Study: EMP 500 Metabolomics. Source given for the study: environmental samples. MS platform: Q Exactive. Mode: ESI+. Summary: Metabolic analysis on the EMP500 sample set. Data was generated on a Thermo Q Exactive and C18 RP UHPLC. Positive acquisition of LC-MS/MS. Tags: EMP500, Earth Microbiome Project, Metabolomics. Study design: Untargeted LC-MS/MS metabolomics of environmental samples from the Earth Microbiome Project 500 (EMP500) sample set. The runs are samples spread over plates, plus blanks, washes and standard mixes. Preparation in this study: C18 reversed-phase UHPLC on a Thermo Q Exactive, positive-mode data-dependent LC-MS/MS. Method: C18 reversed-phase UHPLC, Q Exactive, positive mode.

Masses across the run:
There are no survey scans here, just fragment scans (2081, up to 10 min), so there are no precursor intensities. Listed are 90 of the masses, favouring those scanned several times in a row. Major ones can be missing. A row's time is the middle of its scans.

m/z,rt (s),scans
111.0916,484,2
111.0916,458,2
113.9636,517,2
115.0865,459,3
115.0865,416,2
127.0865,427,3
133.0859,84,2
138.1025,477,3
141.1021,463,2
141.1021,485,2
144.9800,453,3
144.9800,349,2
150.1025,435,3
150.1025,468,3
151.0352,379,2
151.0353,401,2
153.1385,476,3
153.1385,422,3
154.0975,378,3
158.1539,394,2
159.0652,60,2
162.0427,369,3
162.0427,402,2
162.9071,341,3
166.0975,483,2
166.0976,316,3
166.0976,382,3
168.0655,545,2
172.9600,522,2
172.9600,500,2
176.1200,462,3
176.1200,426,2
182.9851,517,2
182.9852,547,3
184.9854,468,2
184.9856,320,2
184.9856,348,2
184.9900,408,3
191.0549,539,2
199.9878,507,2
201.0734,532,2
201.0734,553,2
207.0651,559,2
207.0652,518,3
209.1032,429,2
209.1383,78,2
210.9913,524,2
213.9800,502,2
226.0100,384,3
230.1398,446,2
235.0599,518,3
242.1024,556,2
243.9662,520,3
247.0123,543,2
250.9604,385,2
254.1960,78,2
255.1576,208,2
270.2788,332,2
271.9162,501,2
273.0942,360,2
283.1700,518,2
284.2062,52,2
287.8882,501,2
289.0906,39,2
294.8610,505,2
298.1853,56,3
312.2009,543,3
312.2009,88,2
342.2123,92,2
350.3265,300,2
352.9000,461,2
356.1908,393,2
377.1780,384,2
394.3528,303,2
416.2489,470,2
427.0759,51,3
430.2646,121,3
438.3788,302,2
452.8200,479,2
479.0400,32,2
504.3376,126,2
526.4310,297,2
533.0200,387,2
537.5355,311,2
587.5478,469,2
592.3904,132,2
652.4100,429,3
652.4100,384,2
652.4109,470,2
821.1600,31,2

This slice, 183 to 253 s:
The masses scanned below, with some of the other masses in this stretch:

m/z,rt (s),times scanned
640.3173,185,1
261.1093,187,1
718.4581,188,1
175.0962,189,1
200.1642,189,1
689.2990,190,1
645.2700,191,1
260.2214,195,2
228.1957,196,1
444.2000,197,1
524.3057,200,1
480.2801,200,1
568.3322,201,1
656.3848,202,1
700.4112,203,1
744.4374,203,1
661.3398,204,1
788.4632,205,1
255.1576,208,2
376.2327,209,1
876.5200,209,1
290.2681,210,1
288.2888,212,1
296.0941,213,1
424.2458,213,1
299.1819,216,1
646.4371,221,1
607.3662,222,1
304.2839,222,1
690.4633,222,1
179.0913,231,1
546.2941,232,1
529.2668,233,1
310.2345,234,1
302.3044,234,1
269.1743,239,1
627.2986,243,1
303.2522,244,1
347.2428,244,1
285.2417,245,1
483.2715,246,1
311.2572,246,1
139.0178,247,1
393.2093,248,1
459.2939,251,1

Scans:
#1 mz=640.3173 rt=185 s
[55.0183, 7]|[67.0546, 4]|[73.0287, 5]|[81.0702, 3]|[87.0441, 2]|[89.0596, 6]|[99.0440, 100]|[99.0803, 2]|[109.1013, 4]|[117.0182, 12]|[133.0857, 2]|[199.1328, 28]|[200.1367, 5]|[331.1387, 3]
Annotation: Formula only (level 4): ion C28H50NO15+; adduct uncertain.
Assigned peaks: 199.1328 C11H19O3+ | 117.0182 C4H5O4+ | 109.1013 C8H13+ | 99.0440 C5H7O2+ | 89.0596 C4H9O2+ | 73.0287 C3H5O2+ | 55.0183 C3H3O+

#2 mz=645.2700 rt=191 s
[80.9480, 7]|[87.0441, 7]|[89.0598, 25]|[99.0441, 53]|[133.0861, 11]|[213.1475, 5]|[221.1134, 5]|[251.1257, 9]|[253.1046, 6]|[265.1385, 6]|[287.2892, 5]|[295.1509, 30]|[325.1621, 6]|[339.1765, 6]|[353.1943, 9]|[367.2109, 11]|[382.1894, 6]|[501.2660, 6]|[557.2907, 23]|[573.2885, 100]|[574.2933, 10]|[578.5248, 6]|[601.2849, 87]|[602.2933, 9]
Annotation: Low-mass fragments fit 99.0441 C5H7O2+, 89.0598 C4H9O2+, 87.0441 C4H7O2+. Often a marker: 89.0598 (polyethylene glycol unit); isomers are possible. No confident formula. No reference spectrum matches.

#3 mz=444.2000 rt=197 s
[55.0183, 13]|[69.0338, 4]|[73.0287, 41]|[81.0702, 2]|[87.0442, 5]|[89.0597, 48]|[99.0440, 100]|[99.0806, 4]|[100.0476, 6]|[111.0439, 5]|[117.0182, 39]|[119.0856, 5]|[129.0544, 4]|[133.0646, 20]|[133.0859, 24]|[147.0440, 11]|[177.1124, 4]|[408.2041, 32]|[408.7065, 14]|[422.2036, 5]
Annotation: Low-mass fragments fit 119.0856 C9H11+, 99.0440 C5H7O2+, 89.0597 C4H9O2+, 73.0287 C3H5O2+, 55.0183 C3H3O+. Often a marker: 89.0597 (polyethylene glycol unit); isomers are possible. No confident formula. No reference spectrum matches.

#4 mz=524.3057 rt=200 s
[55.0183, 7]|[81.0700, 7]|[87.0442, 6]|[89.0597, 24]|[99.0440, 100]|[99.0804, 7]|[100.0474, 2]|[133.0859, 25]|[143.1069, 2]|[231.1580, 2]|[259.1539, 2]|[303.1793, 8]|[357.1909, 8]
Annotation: C24H46NO11+; most likely C24H42O11 as [M+NH4]+. No structure assigned. Estimated probability 0.99. Class: Organooxygen compounds.
Assigned peaks: 303.1793 C15H27O6+ | 99.0804 C6H11O+ | 99.0440 C5H7O2+ | 89.0597 C4H9O2+ | 87.0442 C4H7O2+ | 81.0700 C6H9+ | 55.0183 C3H3O+

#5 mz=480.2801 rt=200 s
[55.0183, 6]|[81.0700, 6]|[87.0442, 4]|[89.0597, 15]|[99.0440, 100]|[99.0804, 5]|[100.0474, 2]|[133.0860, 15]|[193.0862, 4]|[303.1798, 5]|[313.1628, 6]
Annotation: C22H42NO10+; most likely C22H38O10 as [M+NH4]+. No structure assigned. Estimated probability 0.94.
Assigned peaks: 303.1798 C15H27O6+ | 99.0804 C6H11O+ | 99.0440 C5H7O2+ | 89.0597 C4H9O2+ | 87.0442 C4H7O2+ | 81.0700 C6H9+ | 55.0183 C3H3O+

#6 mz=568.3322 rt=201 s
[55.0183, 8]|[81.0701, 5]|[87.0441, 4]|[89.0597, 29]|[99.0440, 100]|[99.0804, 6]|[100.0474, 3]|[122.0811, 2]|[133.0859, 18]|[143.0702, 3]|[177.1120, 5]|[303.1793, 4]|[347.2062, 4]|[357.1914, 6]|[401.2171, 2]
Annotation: C26H50NO12+; most likely C26H46O12 as [M+NH4]+. No structure assigned. Estimated probability 0.98.
Assigned peaks: 177.1120 C8H17O4+ | 99.0804 C6H11O+ | 99.0440 C5H7O2+ | 89.0597 C4H9O2+ | 87.0441 C4H7O2+ | 81.0701 C6H9+ | 55.0183 C3H3O+

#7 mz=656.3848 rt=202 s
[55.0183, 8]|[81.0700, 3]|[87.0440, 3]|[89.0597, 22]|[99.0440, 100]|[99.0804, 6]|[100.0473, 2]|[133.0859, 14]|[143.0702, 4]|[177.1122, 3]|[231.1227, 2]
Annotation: C30H58NO14+; most likely C30H54O14 as [M+NH4]+. No structure assigned. Estimated probability 0.99.
Assigned peaks: 99.0804 C6H11O+ | 99.0440 C5H7O2+ | 89.0597 C4H9O2+ | 55.0183 C3H3O+

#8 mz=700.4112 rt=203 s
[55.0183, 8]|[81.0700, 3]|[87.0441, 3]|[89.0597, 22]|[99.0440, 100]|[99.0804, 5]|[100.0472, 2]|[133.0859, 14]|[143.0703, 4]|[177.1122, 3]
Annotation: C32H62NO15+; most likely C32H58O15 as [M+NH4]+. No structure assigned. Estimated probability 0.99. Class: Carboxylic acids and derivatives.
Assigned peaks: 99.0804 C6H11O+ | 99.0440 C5H7O2+ | 89.0597 C4H9O2+ | 55.0183 C3H3O+

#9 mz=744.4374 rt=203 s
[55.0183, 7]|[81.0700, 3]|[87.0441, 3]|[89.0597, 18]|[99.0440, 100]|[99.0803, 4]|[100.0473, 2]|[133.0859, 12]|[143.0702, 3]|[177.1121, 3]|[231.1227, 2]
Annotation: C34H66NO16+; most likely C34H62O16 as [M+NH4]+. No structure assigned. Estimated probability 0.99.
Assigned peaks: 99.0803 C6H11O+ | 99.0440 C5H7O2+ | 89.0597 C4H9O2+ | 55.0183 C3H3O+

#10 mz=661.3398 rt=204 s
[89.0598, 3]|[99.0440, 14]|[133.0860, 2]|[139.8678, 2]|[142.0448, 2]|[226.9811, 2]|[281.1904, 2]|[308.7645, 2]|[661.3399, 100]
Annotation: Comes out with scan 7, and the two masses fit one molecule, C30H54O14, as [M+NH4]+ there and [M+Na]+ here. The ion is then C30H54NaO14+.
Assigned peaks: 661.3399 C30H54NaO14+ precursor | 281.1904 C20H25O+ | 99.0440 C5H7O2+ | 89.0598 C4H9O2+

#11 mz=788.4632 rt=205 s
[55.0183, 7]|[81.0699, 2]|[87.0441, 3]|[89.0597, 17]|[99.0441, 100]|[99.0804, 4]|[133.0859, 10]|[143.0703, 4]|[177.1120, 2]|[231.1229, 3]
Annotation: C36H70NO17+; most likely C36H66O17 as [M+NH4]+. No structure assigned. Estimated probability 0.95.
Assigned peaks: 143.0703 C7H11O3+ | 99.0441 C5H7O2+ | 89.0597 C4H9O2+ | 55.0183 C3H3O+

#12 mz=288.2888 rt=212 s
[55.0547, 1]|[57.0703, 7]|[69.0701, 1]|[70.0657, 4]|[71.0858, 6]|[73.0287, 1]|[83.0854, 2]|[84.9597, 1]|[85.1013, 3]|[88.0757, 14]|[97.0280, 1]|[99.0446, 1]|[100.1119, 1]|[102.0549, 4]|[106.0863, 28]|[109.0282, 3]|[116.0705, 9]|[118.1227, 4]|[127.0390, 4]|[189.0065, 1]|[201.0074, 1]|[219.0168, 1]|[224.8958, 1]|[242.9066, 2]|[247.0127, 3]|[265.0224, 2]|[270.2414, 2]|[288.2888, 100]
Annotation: The ion is C17H38NO2+. Estimated probability 0.99. Class: Fatty Acyls.
Assigned peaks: 288.2888 C17H38NO2+ precursor | 85.1013 C6H13+ | 83.0854 C6H11+ | 71.0858 C5H11+ | 57.0703 C4H9+

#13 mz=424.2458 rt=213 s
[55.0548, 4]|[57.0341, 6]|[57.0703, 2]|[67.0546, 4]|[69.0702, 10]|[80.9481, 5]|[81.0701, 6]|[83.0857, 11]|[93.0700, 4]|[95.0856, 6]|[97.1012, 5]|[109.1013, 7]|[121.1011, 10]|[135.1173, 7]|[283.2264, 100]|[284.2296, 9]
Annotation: Fragments are those of a lysophosphatidylethanolamine. Mass fits LPE 14:1, C19H38NO7P, as [M+H]+. The chain is known only by its carbons and double bonds.
Assigned peaks: 283.2264 C17H31O3+ | 135.1173 C10H15+ | 121.1011 C9H13+ | 109.1013 C8H13+ | 97.1012 C7H13+ | 95.0856 C7H11+ | 83.0857 C6H11+ | 81.0701 C6H9+ | 69.0702 C5H9+ | 67.0546 C5H7+ | 57.0341 C3H5O+ | 55.0548 C4H7+

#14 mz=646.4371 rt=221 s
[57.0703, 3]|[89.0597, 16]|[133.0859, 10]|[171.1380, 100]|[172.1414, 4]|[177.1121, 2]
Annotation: Likely CCCCCCCC(=O)OCCOCCOCCOCCOCCOCCOCCOCCOCCOCCOCCO (C30H60O13, [M+NH4]+). Estimated probability 0.73. Class: Fatty Acyls.
Assigned peaks: 171.1380 C10H19O2+ (piece *CCOC(=O)CCCCCCC) | 89.0597 C4H9O2+ (piece *CCOCCO)
Candidates for C30H60O13 [M+NH4]+, with the chance of each: CCCCCCCC(=O)OCCOCCOCCOCCOCCOCCOCCOCCOCCOCCOCCO (73%) | CCCCC(CC)C(=O)OCCOCCOCCOCCOCCOCCOCCOCCOCCOCCOCCO (7%) | not listed (20%)

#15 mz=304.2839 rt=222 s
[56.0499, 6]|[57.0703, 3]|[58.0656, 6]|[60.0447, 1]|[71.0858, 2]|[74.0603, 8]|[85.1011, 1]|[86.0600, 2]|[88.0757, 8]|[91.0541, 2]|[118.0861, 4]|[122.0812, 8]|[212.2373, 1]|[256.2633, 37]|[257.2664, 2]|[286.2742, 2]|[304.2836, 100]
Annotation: The ion is C17H38NO3+. Estimated probability 0.98.
Assigned peaks: 304.2836 C17H38NO3+ precursor | 286.2742 C17H36NO2+ (H2O lost) | 256.2633 C16H34NO+ (CH4O2 lost) | 122.0812 C4H12NO3+ | 118.0861 C5H12NO2+ | 91.0541 C7H7+ | 88.0757 C4H10NO+ | 86.0600 C4H8NO+ | 74.0603 C3H8NO+ | 71.0858 C5H11+ | 58.0656 C3H8N+ | 57.0703 C4H9+ | 56.0499 C3H6N+

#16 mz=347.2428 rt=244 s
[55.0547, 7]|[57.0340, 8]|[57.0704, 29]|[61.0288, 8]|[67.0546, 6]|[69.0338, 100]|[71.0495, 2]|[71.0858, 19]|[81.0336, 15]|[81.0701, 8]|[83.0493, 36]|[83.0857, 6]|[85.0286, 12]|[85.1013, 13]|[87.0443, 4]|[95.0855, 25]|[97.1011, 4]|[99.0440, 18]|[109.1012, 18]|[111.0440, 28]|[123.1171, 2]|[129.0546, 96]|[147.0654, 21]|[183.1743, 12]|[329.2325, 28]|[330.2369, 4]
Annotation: C18H35O6+; most likely C18H34O6 as [M+H]+. No structure assigned. Estimated probability 0.82.
Assigned peaks: 329.2325 C18H33O5+ (H2O lost) | 183.1743 C12H23O+ | 147.0654 C6H11O4+ | 129.0546 C6H9O3+ | 111.0440 C6H7O2+ | 109.1012 C8H13+ | 99.0440 C5H7O2+ | 95.0855 C7H11+ | 85.1013 C6H13+ | 85.0286 C4H5O2+ | 83.0857 C6H11+ | 83.0493 C5H7O+ | 81.0701 C6H9+ | 81.0336 C5H5O+ | 71.0858 C5H11+ | 69.0338 C4H5O+ | 67.0546 C5H7+ | 61.0288 C2H5O2+ | 57.0704 C4H9+ | 57.0340 C3H5O+ | 55.0547 C4H7+
Candidates, with the chance of each: Sorbitan monolaurate, CCCCCCCCCCCC(=O)OCC(O)C1OCC(O)C1O as [M+H]+ (43%) | CCCCCCCCCCCC(=O)OC(CO)C1OCC(O)C1O as [M+H]+ (9%) | CCCCCCCCCCCC(=O)OC(CO)C(O)C(O)C(O)CO as [M+H-H2O]+ (8%) | (3,4,5-trihydroxyoxan-2-yl)methyl dodecanoate, CCCCCCCCCCCC(=O)OCC1OCC(O)C(O)C1O as [M+H]+ (5%) | [(2R,3R,4R,5S)-2,3,4,5,6-pentahydroxyhexyl] dodecanoate, CCCCCCCCCCCC(=O)OCC(O)C(O)C(O)C(O)CO as [M+H-H2O]+ (5%) | not listed (30%)

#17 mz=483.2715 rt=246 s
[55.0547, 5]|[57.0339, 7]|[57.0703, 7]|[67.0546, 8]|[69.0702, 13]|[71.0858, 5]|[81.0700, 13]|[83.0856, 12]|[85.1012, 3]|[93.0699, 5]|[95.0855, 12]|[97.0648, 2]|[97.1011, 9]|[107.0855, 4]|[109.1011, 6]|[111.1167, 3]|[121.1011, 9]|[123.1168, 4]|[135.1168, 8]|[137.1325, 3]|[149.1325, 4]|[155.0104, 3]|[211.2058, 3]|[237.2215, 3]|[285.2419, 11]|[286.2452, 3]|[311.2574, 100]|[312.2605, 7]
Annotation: C22H44O9P+; most likely C22H43O9P as [M+H]+. No structure assigned. Estimated probability 0.91. Class: Glycerophospholipids.
Assigned peaks: 311.2574 C19H35O3+ | 285.2419 C17H33O3+ | 135.1168 C10H15+ | 123.1168 C9H15+ | 121.1011 C9H13+ | 109.1011 C8H13+ | 107.0855 C8H11+ | 97.1011 C7H13+ | 95.0855 C7H11+ | 93.0699 C7H9+ | 83.0856 C6H11+ | 81.0700 C6H9+ | 71.0858 C5H11+ | 69.0702 C5H9+ | 67.0546 C5H7+ | 57.0703 C4H9+ | 57.0339 C3H5O+ | 55.0547 C4H7+

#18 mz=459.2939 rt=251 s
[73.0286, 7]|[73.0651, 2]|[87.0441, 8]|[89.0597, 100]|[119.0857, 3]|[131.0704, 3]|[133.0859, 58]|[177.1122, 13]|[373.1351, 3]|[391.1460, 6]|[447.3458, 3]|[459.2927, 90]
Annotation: Low-mass fragments fit 89.0597 C4H9O2+, 87.0441 C4H7O2+, 73.0286 C3H5O2+. Often a marker: 89.0597 (polyethylene glycol unit); isomers are possible. Formula candidates: C24H43O8+ 0.34. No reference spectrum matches.

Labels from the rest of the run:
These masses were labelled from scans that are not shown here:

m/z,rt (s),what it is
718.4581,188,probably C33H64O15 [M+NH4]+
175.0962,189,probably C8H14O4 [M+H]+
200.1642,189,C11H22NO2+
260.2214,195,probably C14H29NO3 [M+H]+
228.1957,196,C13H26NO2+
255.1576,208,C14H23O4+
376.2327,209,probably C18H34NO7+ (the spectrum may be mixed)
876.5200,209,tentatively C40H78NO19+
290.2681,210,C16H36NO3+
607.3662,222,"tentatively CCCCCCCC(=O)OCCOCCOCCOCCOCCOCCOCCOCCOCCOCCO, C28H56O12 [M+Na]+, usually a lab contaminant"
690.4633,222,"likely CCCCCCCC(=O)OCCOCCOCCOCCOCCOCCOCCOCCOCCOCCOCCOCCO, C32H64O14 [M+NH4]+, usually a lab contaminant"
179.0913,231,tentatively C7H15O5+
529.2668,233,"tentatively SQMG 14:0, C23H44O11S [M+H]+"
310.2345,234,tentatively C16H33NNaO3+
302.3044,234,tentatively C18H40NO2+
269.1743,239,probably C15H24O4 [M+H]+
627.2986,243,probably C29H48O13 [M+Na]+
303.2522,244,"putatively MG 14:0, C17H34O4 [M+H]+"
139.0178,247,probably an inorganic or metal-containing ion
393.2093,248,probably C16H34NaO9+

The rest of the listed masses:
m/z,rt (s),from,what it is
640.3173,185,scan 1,C28H50NO15+
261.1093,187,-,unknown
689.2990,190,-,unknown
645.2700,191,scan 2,unknown
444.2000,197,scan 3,unknown
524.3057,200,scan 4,probably C24H42O11 [M+NH4]+
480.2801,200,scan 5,probably C22H38O10 [M+NH4]+
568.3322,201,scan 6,probably C26H46O12 [M+NH4]+
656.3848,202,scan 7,"probably C30H54O14 [M+NH4]+, in a PEG-type series, so probably a contaminant"
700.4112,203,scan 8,"probably C32H58O15 [M+NH4]+, in a PEG-type series, so probably a contaminant"
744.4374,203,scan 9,"probably C34H62O16 [M+NH4]+, in a PEG-type series, so probably a contaminant"
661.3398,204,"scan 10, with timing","probably [M+Na]+ of the molecule that gives 656.3848 (C30H54O14), in a PEG-type series, so probably a contaminant"
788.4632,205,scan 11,"probably C36H66O17 [M+NH4]+, in a PEG-type series, so probably a contaminant"
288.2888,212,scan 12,C17H38NO2+
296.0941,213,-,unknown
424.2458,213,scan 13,"LPE 14:1, C19H38NO7P [M+H]+"
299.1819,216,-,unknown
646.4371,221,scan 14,"likely CCCCCCCC(=O)OCCOCCOCCOCCOCCOCCOCCOCCOCCOCCOCCO, C30H60O13 [M+NH4]+, usually a lab contaminant"
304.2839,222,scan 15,C17H38NO3+
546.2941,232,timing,probably [M+NH4]+ of the molecule that gives 529.2668 (tentatively SQMG 14:0)
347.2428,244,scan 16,probably C18H34O6 [M+H]+
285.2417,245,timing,probably [M+H-H2O]+ of the molecule that gives 303.2522 (putatively MG 14:0)
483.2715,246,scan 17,probably C22H43O9P [M+H]+
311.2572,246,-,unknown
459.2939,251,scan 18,unknown

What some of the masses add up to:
- At 202 s, 2 masses probably come from one molecule, C30H54O14, in a PEG-type series, so probably a contaminant: 656.3848 [M+NH4]+ and 661.3398 [M+Na]+.
- At 233 s, 2 masses probably come from one molecule, tentatively SQMG 14:0 (C23H44O11S): 529.2668 [M+H]+ and 546.2941 [M+NH4]+.
- At 244 s, 2 masses probably come from one molecule, putatively MG 14:0 (C17H34O4): 303.2522 [M+H]+ and 285.2417 [M+H-H2O]+.